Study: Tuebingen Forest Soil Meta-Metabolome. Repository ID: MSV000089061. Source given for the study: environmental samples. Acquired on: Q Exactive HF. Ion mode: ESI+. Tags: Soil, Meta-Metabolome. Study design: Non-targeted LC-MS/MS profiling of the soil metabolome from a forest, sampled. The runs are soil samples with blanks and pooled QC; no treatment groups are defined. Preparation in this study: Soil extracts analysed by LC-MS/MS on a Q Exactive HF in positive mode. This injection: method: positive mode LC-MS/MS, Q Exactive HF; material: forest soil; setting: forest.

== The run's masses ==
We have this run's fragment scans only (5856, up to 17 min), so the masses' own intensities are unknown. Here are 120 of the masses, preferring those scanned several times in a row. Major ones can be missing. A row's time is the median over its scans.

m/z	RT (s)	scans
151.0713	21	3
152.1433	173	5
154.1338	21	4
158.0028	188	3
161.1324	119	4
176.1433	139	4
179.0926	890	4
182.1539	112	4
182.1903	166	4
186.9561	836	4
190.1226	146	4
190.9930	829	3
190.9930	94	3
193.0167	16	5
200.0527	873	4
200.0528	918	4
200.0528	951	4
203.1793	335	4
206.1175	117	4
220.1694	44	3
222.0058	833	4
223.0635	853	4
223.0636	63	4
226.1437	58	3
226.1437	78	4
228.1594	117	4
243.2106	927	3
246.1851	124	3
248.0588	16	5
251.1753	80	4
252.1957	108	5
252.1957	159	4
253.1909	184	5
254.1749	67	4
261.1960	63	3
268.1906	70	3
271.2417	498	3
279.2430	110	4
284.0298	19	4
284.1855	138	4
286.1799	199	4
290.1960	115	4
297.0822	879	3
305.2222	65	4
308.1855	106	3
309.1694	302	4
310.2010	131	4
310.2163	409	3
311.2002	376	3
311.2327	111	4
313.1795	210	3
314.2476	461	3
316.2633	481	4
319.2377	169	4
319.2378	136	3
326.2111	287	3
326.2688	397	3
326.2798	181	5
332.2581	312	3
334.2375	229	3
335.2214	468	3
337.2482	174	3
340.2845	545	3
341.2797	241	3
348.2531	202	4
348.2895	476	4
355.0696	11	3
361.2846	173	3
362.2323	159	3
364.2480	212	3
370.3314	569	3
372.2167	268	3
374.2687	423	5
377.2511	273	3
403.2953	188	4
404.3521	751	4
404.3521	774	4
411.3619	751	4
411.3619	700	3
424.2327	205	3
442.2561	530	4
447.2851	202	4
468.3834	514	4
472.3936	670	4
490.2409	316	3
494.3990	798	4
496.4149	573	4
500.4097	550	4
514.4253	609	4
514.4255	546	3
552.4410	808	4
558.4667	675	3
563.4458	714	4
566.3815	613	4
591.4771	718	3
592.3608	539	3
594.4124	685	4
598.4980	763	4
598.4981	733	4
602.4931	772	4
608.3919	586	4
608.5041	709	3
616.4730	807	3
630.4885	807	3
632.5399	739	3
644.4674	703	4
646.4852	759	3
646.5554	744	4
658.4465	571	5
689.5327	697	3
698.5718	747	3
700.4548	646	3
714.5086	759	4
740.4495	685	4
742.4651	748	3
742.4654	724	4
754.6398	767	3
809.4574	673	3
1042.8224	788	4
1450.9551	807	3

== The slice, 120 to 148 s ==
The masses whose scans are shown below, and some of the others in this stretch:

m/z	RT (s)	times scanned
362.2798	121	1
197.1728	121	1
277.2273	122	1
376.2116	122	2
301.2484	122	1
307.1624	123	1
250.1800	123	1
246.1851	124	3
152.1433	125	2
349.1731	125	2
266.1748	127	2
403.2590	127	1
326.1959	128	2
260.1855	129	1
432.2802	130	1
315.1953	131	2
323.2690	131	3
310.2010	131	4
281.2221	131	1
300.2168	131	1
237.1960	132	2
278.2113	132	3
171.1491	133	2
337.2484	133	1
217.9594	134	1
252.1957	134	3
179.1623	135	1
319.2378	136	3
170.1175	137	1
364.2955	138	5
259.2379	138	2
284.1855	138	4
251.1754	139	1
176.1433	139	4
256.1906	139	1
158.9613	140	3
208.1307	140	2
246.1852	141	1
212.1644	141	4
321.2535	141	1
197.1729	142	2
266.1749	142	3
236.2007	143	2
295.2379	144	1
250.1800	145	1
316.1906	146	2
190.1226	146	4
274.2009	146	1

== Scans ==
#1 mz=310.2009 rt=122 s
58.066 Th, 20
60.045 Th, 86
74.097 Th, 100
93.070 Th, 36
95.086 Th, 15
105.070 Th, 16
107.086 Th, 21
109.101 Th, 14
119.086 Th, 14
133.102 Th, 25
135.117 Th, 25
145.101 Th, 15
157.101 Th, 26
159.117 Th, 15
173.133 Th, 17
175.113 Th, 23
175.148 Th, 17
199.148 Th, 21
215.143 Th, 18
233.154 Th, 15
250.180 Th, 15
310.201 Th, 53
Ion formula C17H28NO4+; adduct and structure open.
Peak assignments: 58.066 = C3H8N+; 60.045 = C2H6NO+; 74.097 = C4H12N+; 93.070 = C7H9+; 95.086 = C7H11+; 105.070 = C8H9+; 107.086 = C8H11+; 109.101 = C8H13+; 119.086 = C9H11+; 175.113 = C12H15O+; 175.148 = C13H19+; 199.148 = C15H19+; 215.143 = C15H19O+; 233.154 = C15H21O2+ loss of C2H7NO2; 250.180 = C15H24NO2+ loss of C2H4O2; 310.201 = C17H28NO4+ precursor

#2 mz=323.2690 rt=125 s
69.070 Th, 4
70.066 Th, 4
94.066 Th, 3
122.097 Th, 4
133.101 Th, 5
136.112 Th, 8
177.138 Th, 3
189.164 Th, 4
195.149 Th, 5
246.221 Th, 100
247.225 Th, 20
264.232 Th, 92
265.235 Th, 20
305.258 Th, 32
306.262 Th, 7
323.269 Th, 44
Ion formula C19H35N2O2+; adduct and structure open.
Peak assignments: 69.070 = C5H9+; 70.066 = C4H8N+; 122.097 = C8H12N+; 136.112 = C9H14N+; 195.149 = C11H19N2O+; 246.221 = C17H28N+ loss of C2H7NO2; 264.232 = C17H30NO+ loss of C2H5NO; 305.258 = C19H33N2O+ loss of H2O; 323.269 = C19H35N2O2+ precursor

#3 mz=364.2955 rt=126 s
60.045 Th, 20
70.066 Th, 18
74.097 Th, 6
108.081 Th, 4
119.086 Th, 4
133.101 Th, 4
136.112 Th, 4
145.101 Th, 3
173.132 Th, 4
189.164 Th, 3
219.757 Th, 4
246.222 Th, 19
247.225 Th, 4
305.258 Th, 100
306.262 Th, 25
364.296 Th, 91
Tentative composition C21H38N3O2+. This ion alone may not settle the call.
Peak assignments: 60.045 = C2H6NO+; 70.066 = C4H8N+; 74.097 = C4H12N+; 136.112 = C9H14N+; 246.222 = C17H28N+; 305.258 = C19H33N2O+ loss of C2H5NO; 364.296 = C21H38N3O2+ precursor

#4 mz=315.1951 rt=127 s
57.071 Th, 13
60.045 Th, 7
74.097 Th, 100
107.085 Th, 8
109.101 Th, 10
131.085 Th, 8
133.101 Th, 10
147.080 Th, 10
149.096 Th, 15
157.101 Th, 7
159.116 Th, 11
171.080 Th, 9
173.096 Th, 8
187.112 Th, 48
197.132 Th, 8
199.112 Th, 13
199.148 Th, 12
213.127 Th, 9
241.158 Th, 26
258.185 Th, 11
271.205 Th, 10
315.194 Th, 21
Ion formula C20H27O3+; adduct and structure open. Class: Prenol lipids.
Peak assignments: 57.071 = C4H9+; 107.085 = C8H11+; 109.101 = C8H13+; 147.080 = C10H11O+; 149.096 = C10H13O+; 171.080 = C12H11O+; 173.096 = C12H13O+; 187.112 = C13H15O+; 197.132 = C15H17+; 199.112 = C14H15O+; 199.148 = C15H19+; 213.127 = C15H17O+; 241.158 = C17H21O+ loss of C3H6O2; 271.205 = C19H27O+ loss of CO2; 315.194 = C20H27O3+ precursor

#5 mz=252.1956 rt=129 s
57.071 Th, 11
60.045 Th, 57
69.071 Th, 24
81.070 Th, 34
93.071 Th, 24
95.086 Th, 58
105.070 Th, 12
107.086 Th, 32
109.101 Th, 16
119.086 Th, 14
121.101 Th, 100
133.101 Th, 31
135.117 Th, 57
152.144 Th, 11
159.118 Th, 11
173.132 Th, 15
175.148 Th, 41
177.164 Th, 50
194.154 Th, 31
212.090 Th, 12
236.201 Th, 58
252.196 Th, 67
Tentative composition C15H26NO2+.
Peak assignments: 57.071 = C4H9+; 69.071 = C5H9+; 81.070 = C6H9+; 93.071 = C7H9+; 95.086 = C7H11+; 105.070 = C8H9+; 107.086 = C8H11+; 109.101 = C8H13+; 119.086 = C9H11+; 152.144 = C10H18N+; 175.148 = C13H19+ loss of C2H7NO2; 177.164 = C13H21+ loss of C2H5NO2; 194.154 = C12H20NO+ loss of C3H6O; 252.196 = C15H26NO2+ precursor

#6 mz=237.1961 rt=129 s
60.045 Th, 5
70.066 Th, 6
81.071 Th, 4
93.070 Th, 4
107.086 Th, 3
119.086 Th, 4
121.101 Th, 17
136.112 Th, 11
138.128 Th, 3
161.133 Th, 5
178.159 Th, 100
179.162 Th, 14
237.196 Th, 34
Tentative composition C14H25N2O+.
Peak assignments: 60.045 = C2H6NO+; 70.066 = C4H8N+; 93.070 = C7H9+; 136.112 = C9H14N+; 178.159 = C12H20N+ loss of C2H5NO; 237.196 = C14H25N2O+ precursor

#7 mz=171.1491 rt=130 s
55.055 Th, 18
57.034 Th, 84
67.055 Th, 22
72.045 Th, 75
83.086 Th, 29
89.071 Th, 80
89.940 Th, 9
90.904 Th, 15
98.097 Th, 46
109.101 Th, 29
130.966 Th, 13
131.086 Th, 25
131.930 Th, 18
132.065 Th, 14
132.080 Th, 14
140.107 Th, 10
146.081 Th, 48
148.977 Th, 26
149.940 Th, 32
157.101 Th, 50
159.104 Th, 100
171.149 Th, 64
Tentative composition C9H19N2O+.
Peak assignments: 55.055 = C4H7+; 57.034 = C3H5O+; 67.055 = C5H7+; 72.045 = C3H6NO+ loss of C6H13N; 83.086 = C6H11+ loss of C3H8N2O; 89.071 = C3H9N2O+ loss of C6H10; 98.097 = C6H12N+ loss of C3H7NO; 109.101 = C8H13+ loss of CH6N2O; 140.107 = C8H14NO+ loss of CH5N; 171.149 = C9H19N2O+ precursor

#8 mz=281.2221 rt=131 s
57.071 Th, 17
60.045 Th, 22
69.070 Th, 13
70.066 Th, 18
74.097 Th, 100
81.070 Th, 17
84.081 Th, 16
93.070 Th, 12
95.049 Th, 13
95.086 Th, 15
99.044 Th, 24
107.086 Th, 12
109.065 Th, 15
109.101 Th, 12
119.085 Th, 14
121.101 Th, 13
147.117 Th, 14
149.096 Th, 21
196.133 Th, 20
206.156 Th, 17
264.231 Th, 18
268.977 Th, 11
Tentative composition C16H29N2O2+. This ion alone may not settle the call.
Peak assignments: 57.071 = C4H9+; 60.045 = C2H6NO+; 69.070 = C5H9+; 70.066 = C4H8N+; 74.097 = C4H12N+; 81.070 = C6H9+; 84.081 = C5H10N+; 93.070 = C7H9+; 95.049 = C6H7O+; 95.086 = C7H11+; 99.044 = C5H7O2+; 107.086 = C8H11+; 109.065 = C7H9O+; 109.101 = C8H13+; 119.085 = C9H11+; 149.096 = C10H13O+; 196.133 = C11H18NO2+ loss of C5H11N

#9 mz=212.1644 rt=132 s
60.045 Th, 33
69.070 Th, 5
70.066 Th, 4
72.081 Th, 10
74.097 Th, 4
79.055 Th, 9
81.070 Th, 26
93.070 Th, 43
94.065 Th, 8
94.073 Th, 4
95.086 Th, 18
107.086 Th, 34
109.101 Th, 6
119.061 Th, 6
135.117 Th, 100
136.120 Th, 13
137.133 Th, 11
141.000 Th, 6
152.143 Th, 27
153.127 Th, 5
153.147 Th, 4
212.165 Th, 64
Ion formula C12H22NO2+; adduct and structure open.
Peak assignments: 60.045 = C2H6NO+; 69.070 = C5H9+; 70.066 = C4H8N+; 72.081 = C4H10N+; 74.097 = C4H12N+; 79.055 = C6H7+; 81.070 = C6H9+; 93.070 = C7H9+; 94.065 = C6H8N+; 95.086 = C7H11+; 107.086 = C8H11+; 109.101 = C8H13+; 137.133 = C10H17+ loss of C2H5NO2; 152.143 = C10H18N+ loss of C2H4O2; 153.127 = C10H17O+ loss of C2H5NO; 212.165 = C12H22NO2+ precursor

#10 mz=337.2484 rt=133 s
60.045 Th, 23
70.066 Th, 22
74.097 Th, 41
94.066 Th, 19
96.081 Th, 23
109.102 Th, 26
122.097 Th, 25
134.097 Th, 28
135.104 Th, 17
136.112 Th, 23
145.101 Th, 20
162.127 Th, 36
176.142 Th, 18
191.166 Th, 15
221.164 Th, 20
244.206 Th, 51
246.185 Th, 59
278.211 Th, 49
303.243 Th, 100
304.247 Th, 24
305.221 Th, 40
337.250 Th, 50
Tentative composition C19H33N2O3+.
Peak assignments: 60.045 = C2H6NO+; 70.066 = C4H8N+; 74.097 = C4H12N+; 94.066 = C6H8N+; 96.081 = C6H10N+; 109.102 = C8H13+; 122.097 = C8H12N+; 134.097 = C9H12N+; 135.104 = C9H13N+•; 136.112 = C9H14N+; 162.127 = C11H16N+; 191.166 = C13H21N+•; 244.206 = C17H26N+ loss of C2H7NO3; 246.185 = C16H24NO+ loss of C3H9NO2; 278.211 = C17H28NO2+ loss of C2H5NO; 337.250 = C19H33N2O3+ precursor

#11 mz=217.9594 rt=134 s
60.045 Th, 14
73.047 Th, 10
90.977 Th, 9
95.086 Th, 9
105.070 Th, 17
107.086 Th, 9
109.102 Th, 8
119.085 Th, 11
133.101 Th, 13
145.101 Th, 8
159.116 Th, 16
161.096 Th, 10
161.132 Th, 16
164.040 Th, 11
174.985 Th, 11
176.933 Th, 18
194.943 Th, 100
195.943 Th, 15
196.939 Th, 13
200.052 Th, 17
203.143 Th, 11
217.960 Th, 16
No confident formula. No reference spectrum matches.

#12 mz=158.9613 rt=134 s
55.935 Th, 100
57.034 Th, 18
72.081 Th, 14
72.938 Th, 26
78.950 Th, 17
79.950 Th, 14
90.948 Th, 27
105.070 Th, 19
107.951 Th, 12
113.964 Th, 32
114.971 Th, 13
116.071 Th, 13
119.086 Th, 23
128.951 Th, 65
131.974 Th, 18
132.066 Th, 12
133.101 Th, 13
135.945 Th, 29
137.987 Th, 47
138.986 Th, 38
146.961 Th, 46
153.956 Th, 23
Likely salt cluster ion.

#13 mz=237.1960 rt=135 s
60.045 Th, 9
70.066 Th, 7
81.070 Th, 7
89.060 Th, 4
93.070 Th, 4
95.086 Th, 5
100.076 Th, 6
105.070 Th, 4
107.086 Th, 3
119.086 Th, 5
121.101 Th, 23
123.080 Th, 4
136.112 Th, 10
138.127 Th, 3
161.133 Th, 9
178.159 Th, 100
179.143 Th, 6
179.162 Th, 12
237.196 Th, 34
Tentative composition C14H25N2O+.
Peak assignments: 60.045 = C2H6NO+; 70.066 = C4H8N+; 81.070 = C6H9+; 95.086 = C7H11+; 100.076 = C5H10NO+; 119.086 = C9H11+; 136.112 = C9H14N+; 178.159 = C12H20N+ loss of C2H5NO; 179.143 = C12H19O+ loss of C2H6N2; 237.196 = C14H25N2O+ precursor

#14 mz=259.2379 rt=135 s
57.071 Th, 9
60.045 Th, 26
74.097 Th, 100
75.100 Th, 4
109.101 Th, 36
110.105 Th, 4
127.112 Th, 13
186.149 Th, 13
Small ions: 127.112 C8H15O+. No confident formula. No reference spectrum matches.

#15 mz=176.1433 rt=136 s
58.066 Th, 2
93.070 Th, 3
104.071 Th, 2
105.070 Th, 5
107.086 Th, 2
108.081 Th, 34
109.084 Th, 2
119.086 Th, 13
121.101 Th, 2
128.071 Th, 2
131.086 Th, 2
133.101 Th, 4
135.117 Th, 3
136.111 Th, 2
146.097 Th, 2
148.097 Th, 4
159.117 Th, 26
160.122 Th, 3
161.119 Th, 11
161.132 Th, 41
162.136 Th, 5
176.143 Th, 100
Ion formula C12H18N+; adduct and structure open.
Peak assignments: 58.066 = C3H8N+; 93.070 = C7H9+ loss of C5H9N; 105.070 = C8H9+ loss of C4H9N; 107.086 = C8H11+ loss of C4H7N; 108.081 = C7H10N+ loss of C5H8; 119.086 = C9H11+ loss of C3H7N; 136.111 = C9H14N+ loss of C3H4; 146.097 = C10H12N+ loss of C2H6; 176.143 = C12H18N+ precursor

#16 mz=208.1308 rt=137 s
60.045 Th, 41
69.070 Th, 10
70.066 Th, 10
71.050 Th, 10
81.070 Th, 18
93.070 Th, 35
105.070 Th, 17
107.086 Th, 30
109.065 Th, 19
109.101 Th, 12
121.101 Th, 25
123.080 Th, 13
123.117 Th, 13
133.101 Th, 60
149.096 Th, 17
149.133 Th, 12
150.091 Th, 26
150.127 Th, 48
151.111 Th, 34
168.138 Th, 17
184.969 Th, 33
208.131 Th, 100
Ion C10H19NNaO2+, likely [M+Na]+ of C10H19NO2; structure open. This ion alone may not settle the call.
Peak assignments: 60.045 = C2H6NO+; 69.070 = C5H9+; 70.066 = C4H8N+; 71.050 = C4H7O+; 81.070 = C6H9+; 93.070 = C7H9+; 105.070 = C8H9+; 107.086 = C8H11+; 109.065 = C7H9O+; 109.101 = C8H13+ loss of C2H6NNaO2; 123.080 = C8H11O+; 149.096 = C10H13O+; 150.127 = C10H16N+; 151.111 = C10H15O+; 168.138 = C10H18NO+ loss of HNaO; 208.131 = C10H19NNaO2+ precursor

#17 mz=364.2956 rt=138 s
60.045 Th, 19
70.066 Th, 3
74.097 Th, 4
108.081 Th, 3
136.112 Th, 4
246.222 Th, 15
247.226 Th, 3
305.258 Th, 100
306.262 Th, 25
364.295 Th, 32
Tentative composition C21H38N3O2+. This ion alone may not settle the call.
Peak assignments: 60.045 = C2H6NO+; 74.097 = C4H12N+; 246.222 = C17H28N+; 305.258 = C19H33N2O+ loss of C2H5NO; 364.295 = C21H38N3O2+ precursor

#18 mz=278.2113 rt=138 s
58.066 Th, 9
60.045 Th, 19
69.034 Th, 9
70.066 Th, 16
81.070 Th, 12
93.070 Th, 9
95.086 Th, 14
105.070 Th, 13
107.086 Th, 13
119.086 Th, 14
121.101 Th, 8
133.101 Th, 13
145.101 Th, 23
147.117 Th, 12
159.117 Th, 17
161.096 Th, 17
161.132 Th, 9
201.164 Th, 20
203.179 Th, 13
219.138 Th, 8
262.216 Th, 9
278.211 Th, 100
Ion formula C17H28NO2+; adduct and structure open.
Peak assignments: 69.034 = C4H5O+; 81.070 = C6H9+; 93.070 = C7H9+; 95.086 = C7H11+; 105.070 = C8H9+; 107.086 = C8H11+; 119.086 = C9H11+; 161.096 = C11H13O+; 201.164 = C15H21+ loss of C2H7NO2; 203.179 = C15H23+ loss of C2H5NO2; 219.138 = C14H19O2+ loss of C3H9N; 278.211 = C17H28NO2+ precursor

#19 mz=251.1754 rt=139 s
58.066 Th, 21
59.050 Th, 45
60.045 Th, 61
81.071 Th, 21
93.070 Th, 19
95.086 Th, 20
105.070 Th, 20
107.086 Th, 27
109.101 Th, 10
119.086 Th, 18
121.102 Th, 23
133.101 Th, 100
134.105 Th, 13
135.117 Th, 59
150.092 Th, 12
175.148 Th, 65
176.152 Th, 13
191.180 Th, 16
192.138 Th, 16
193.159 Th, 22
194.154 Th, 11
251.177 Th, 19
Ion C14H23N2O2+, likely [M+H]+ of C14H22N2O2; structure open.
Peak assignments: 58.066 = C3H8N+; 59.050 = C3H7O+; 60.045 = C2H6NO+; 81.071 = C6H9+; 93.070 = C7H9+; 95.086 = C7H11+; 105.070 = C8H9+; 107.086 = C8H11+; 109.101 = C8H13+; 119.086 = C9H11+; 150.092 = C9H12NO+; 175.148 = C13H19+ loss of CH4N2O2; 192.138 = C12H18NO+ loss of C2H5NO; 193.159 = C13H21O+ loss of CH2N2O; 194.154 = C12H20NO+ loss of C2H3NO; 251.177 = C14H23N2O2+ precursor

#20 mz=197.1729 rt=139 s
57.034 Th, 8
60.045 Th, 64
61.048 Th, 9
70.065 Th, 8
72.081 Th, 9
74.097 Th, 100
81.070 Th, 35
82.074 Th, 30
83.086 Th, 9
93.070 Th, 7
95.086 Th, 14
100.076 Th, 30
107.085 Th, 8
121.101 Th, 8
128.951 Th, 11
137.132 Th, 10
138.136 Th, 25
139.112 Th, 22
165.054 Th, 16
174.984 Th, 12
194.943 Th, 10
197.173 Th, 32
Small ions: 72.081 C4H10N+. No confident formula. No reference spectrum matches.

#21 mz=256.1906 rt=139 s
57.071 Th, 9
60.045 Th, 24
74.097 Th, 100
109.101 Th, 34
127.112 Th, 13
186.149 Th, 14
Ion formula C14H26NO3+; adduct and structure open.
Peak assignments: 57.071 = C4H9+; 60.045 = C2H6NO+; 74.097 = C4H12N+; 109.101 = C8H13+; 127.112 = C8H15O+; 186.149 = C10H20NO2+ loss of C4H6O

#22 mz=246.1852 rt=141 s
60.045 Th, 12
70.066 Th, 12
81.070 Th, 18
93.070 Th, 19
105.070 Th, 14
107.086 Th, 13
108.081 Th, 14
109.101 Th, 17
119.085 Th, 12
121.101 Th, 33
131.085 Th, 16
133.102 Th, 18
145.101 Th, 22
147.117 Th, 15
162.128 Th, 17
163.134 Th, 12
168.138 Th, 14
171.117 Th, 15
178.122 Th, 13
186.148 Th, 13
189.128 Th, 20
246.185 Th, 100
Ion formula C16H24NO+; adduct and structure open.
Peak assignments: 60.045 = C2H6NO+; 70.066 = C4H8N+; 81.070 = C6H9+; 93.070 = C7H9+; 105.070 = C8H9+; 107.086 = C8H11+; 108.081 = C7H10N+; 109.101 = C8H13+; 119.085 = C9H11+; 162.128 = C11H16N+ loss of C5H8O; 168.138 = C10H18NO+ loss of C6H6; 178.122 = C11H16NO+ loss of C5H8; 189.128 = C13H17O+ loss of C3H7N; 246.185 = C16H24NO+ precursor

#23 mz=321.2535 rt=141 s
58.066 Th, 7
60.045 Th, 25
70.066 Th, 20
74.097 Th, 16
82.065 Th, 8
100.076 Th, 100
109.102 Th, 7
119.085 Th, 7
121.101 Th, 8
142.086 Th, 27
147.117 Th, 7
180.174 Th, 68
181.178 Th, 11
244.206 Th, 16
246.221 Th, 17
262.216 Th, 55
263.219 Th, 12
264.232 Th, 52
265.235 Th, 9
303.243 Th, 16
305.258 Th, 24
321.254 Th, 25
Tentative composition C19H33N2O2+.
Peak assignments: 58.066 = C3H8N+; 60.045 = C2H6NO+; 70.066 = C4H8N+; 74.097 = C4H12N+; 82.065 = C5H8N+; 100.076 = C5H10NO+; 109.102 = C8H13+; 119.085 = C9H11+; 142.086 = C7H12NO2+; 180.174 = C12H22N+; 244.206 = C17H26N+ loss of C2H7NO2; 246.221 = C17H28N+ loss of C2H5NO2; 262.216 = C17H28NO+ loss of C2H5NO; 264.232 = C17H30NO+ loss of C2H3NO; 303.243 = C19H31N2O+ loss of H2O; 321.254 = C19H33N2O2+ precursor

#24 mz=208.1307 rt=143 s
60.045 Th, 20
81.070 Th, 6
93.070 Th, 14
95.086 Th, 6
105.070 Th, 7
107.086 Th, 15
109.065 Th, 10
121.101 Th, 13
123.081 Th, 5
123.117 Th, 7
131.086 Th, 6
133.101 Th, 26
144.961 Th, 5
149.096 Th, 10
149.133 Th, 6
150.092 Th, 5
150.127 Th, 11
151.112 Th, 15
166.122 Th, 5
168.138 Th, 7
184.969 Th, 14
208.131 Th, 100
Ion C10H19NNaO2+, likely [M+Na]+ of C10H19NO2; structure open. This ion alone may not settle the call.
Peak assignments: 60.045 = C2H6NO+; 81.070 = C6H9+; 93.070 = C7H9+; 95.086 = C7H11+; 105.070 = C8H9+; 107.086 = C8H11+; 109.065 = C7H9O+; 123.081 = C8H11O+; 149.096 = C10H13O+; 150.127 = C10H16N+; 151.112 = C10H15O+; 166.122 = C10H16NO+; 168.138 = C10H18NO+ loss of HNaO; 208.131 = C10H19NNaO2+ precursor

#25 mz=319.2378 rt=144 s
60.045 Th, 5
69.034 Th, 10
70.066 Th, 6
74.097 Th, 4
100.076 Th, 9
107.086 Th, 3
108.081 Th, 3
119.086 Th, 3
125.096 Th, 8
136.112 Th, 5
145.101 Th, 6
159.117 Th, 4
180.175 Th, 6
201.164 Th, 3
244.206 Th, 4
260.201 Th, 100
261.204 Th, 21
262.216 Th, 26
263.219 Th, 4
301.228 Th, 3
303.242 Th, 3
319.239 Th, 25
Tentative composition C19H31N2O2+. This ion alone may not settle the call.
Peak assignments: 60.045 = C2H6NO+; 69.034 = C4H5O+; 70.066 = C4H8N+; 100.076 = C5H10NO+; 125.096 = C8H13O+; 136.112 = C9H14N+; 180.175 = C12H22N+; 244.206 = C17H26N+ loss of C2H5NO2; 260.201 = C17H26NO+ loss of C2H5NO; 262.216 = C17H28NO+ loss of C2H3NO; 319.239 = C19H31N2O2+ precursor

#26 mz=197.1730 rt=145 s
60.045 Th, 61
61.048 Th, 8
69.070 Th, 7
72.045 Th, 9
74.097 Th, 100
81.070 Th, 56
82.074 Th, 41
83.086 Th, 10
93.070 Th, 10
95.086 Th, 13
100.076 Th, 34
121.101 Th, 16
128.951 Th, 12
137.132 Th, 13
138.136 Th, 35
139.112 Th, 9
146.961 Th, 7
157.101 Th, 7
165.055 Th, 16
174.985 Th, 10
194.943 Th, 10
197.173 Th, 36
No confident formula. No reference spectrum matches.

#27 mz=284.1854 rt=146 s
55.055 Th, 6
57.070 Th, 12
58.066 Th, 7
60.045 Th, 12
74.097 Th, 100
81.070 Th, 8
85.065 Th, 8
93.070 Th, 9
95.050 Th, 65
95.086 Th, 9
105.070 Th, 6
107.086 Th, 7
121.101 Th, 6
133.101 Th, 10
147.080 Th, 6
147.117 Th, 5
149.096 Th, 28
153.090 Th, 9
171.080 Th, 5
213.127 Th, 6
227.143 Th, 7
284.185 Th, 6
Ion formula C15H26NO4+; adduct and structure open.
Peak assignments: 55.055 = C4H7+; 57.070 = C4H9+; 81.070 = C6H9+; 85.065 = C5H9O+; 93.070 = C7H9+; 95.050 = C6H7O+; 95.086 = C7H11+; 105.070 = C8H9+; 107.086 = C8H11+; 147.080 = C10H11O+; 149.096 = C10H13O+; 153.090 = C9H13O2+; 171.080 = C12H11O+; 213.127 = C15H17O+; 284.185 = C15H26NO4+ precursor

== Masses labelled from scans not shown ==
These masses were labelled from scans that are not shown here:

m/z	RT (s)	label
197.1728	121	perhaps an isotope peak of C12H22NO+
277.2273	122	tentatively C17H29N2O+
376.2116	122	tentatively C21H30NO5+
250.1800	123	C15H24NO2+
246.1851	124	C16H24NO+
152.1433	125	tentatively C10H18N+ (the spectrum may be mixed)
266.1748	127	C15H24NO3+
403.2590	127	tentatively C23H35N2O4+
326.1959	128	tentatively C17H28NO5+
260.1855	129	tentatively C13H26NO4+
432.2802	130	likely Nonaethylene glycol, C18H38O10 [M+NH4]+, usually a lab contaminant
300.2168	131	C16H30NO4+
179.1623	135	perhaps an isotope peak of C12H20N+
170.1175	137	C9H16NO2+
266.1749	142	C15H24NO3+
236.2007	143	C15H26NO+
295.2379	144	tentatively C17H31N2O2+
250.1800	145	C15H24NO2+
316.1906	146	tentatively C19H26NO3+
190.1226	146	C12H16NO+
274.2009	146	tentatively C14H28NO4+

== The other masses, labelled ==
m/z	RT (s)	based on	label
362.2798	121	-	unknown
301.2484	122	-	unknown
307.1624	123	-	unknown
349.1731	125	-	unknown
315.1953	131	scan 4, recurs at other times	C20H27O3+ (perhaps background, or a peak's tail)
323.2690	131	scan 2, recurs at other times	C19H35N2O2+ (perhaps background, or a peak's tail)
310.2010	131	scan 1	C17H28NO4+
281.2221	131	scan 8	tentatively C16H29N2O2+
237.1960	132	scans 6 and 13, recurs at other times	tentatively C14H25N2O+ (perhaps background, or a peak's tail)
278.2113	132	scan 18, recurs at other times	C17H28NO2+ (perhaps background, or a peak's tail)
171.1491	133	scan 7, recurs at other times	tentatively C9H19N2O+ (perhaps background, or a peak's tail)
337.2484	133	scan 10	tentatively C19H33N2O3+
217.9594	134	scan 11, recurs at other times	unknown (perhaps background, or a peak's tail)
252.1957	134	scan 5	tentatively C15H26NO2+
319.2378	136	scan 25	tentatively C19H31N2O2+
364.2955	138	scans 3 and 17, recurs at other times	tentatively C21H38N3O2+ (perhaps background, or a peak's tail)
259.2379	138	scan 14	unknown
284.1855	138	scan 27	C15H26NO4+
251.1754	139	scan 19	probably C14H22N2O2 [M+H]+
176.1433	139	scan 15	C12H18N+
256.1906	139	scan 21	C14H26NO3+
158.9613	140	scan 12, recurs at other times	probably a salt cluster ion (perhaps background, or a peak's tail)
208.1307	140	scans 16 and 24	probably C10H19NO2 [M+Na]+
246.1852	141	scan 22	C16H24NO+
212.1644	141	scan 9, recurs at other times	C12H22NO2+ (perhaps background, or a peak's tail)
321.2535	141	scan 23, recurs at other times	tentatively C19H33N2O2+ (perhaps background, or a peak's tail)
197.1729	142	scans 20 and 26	unknown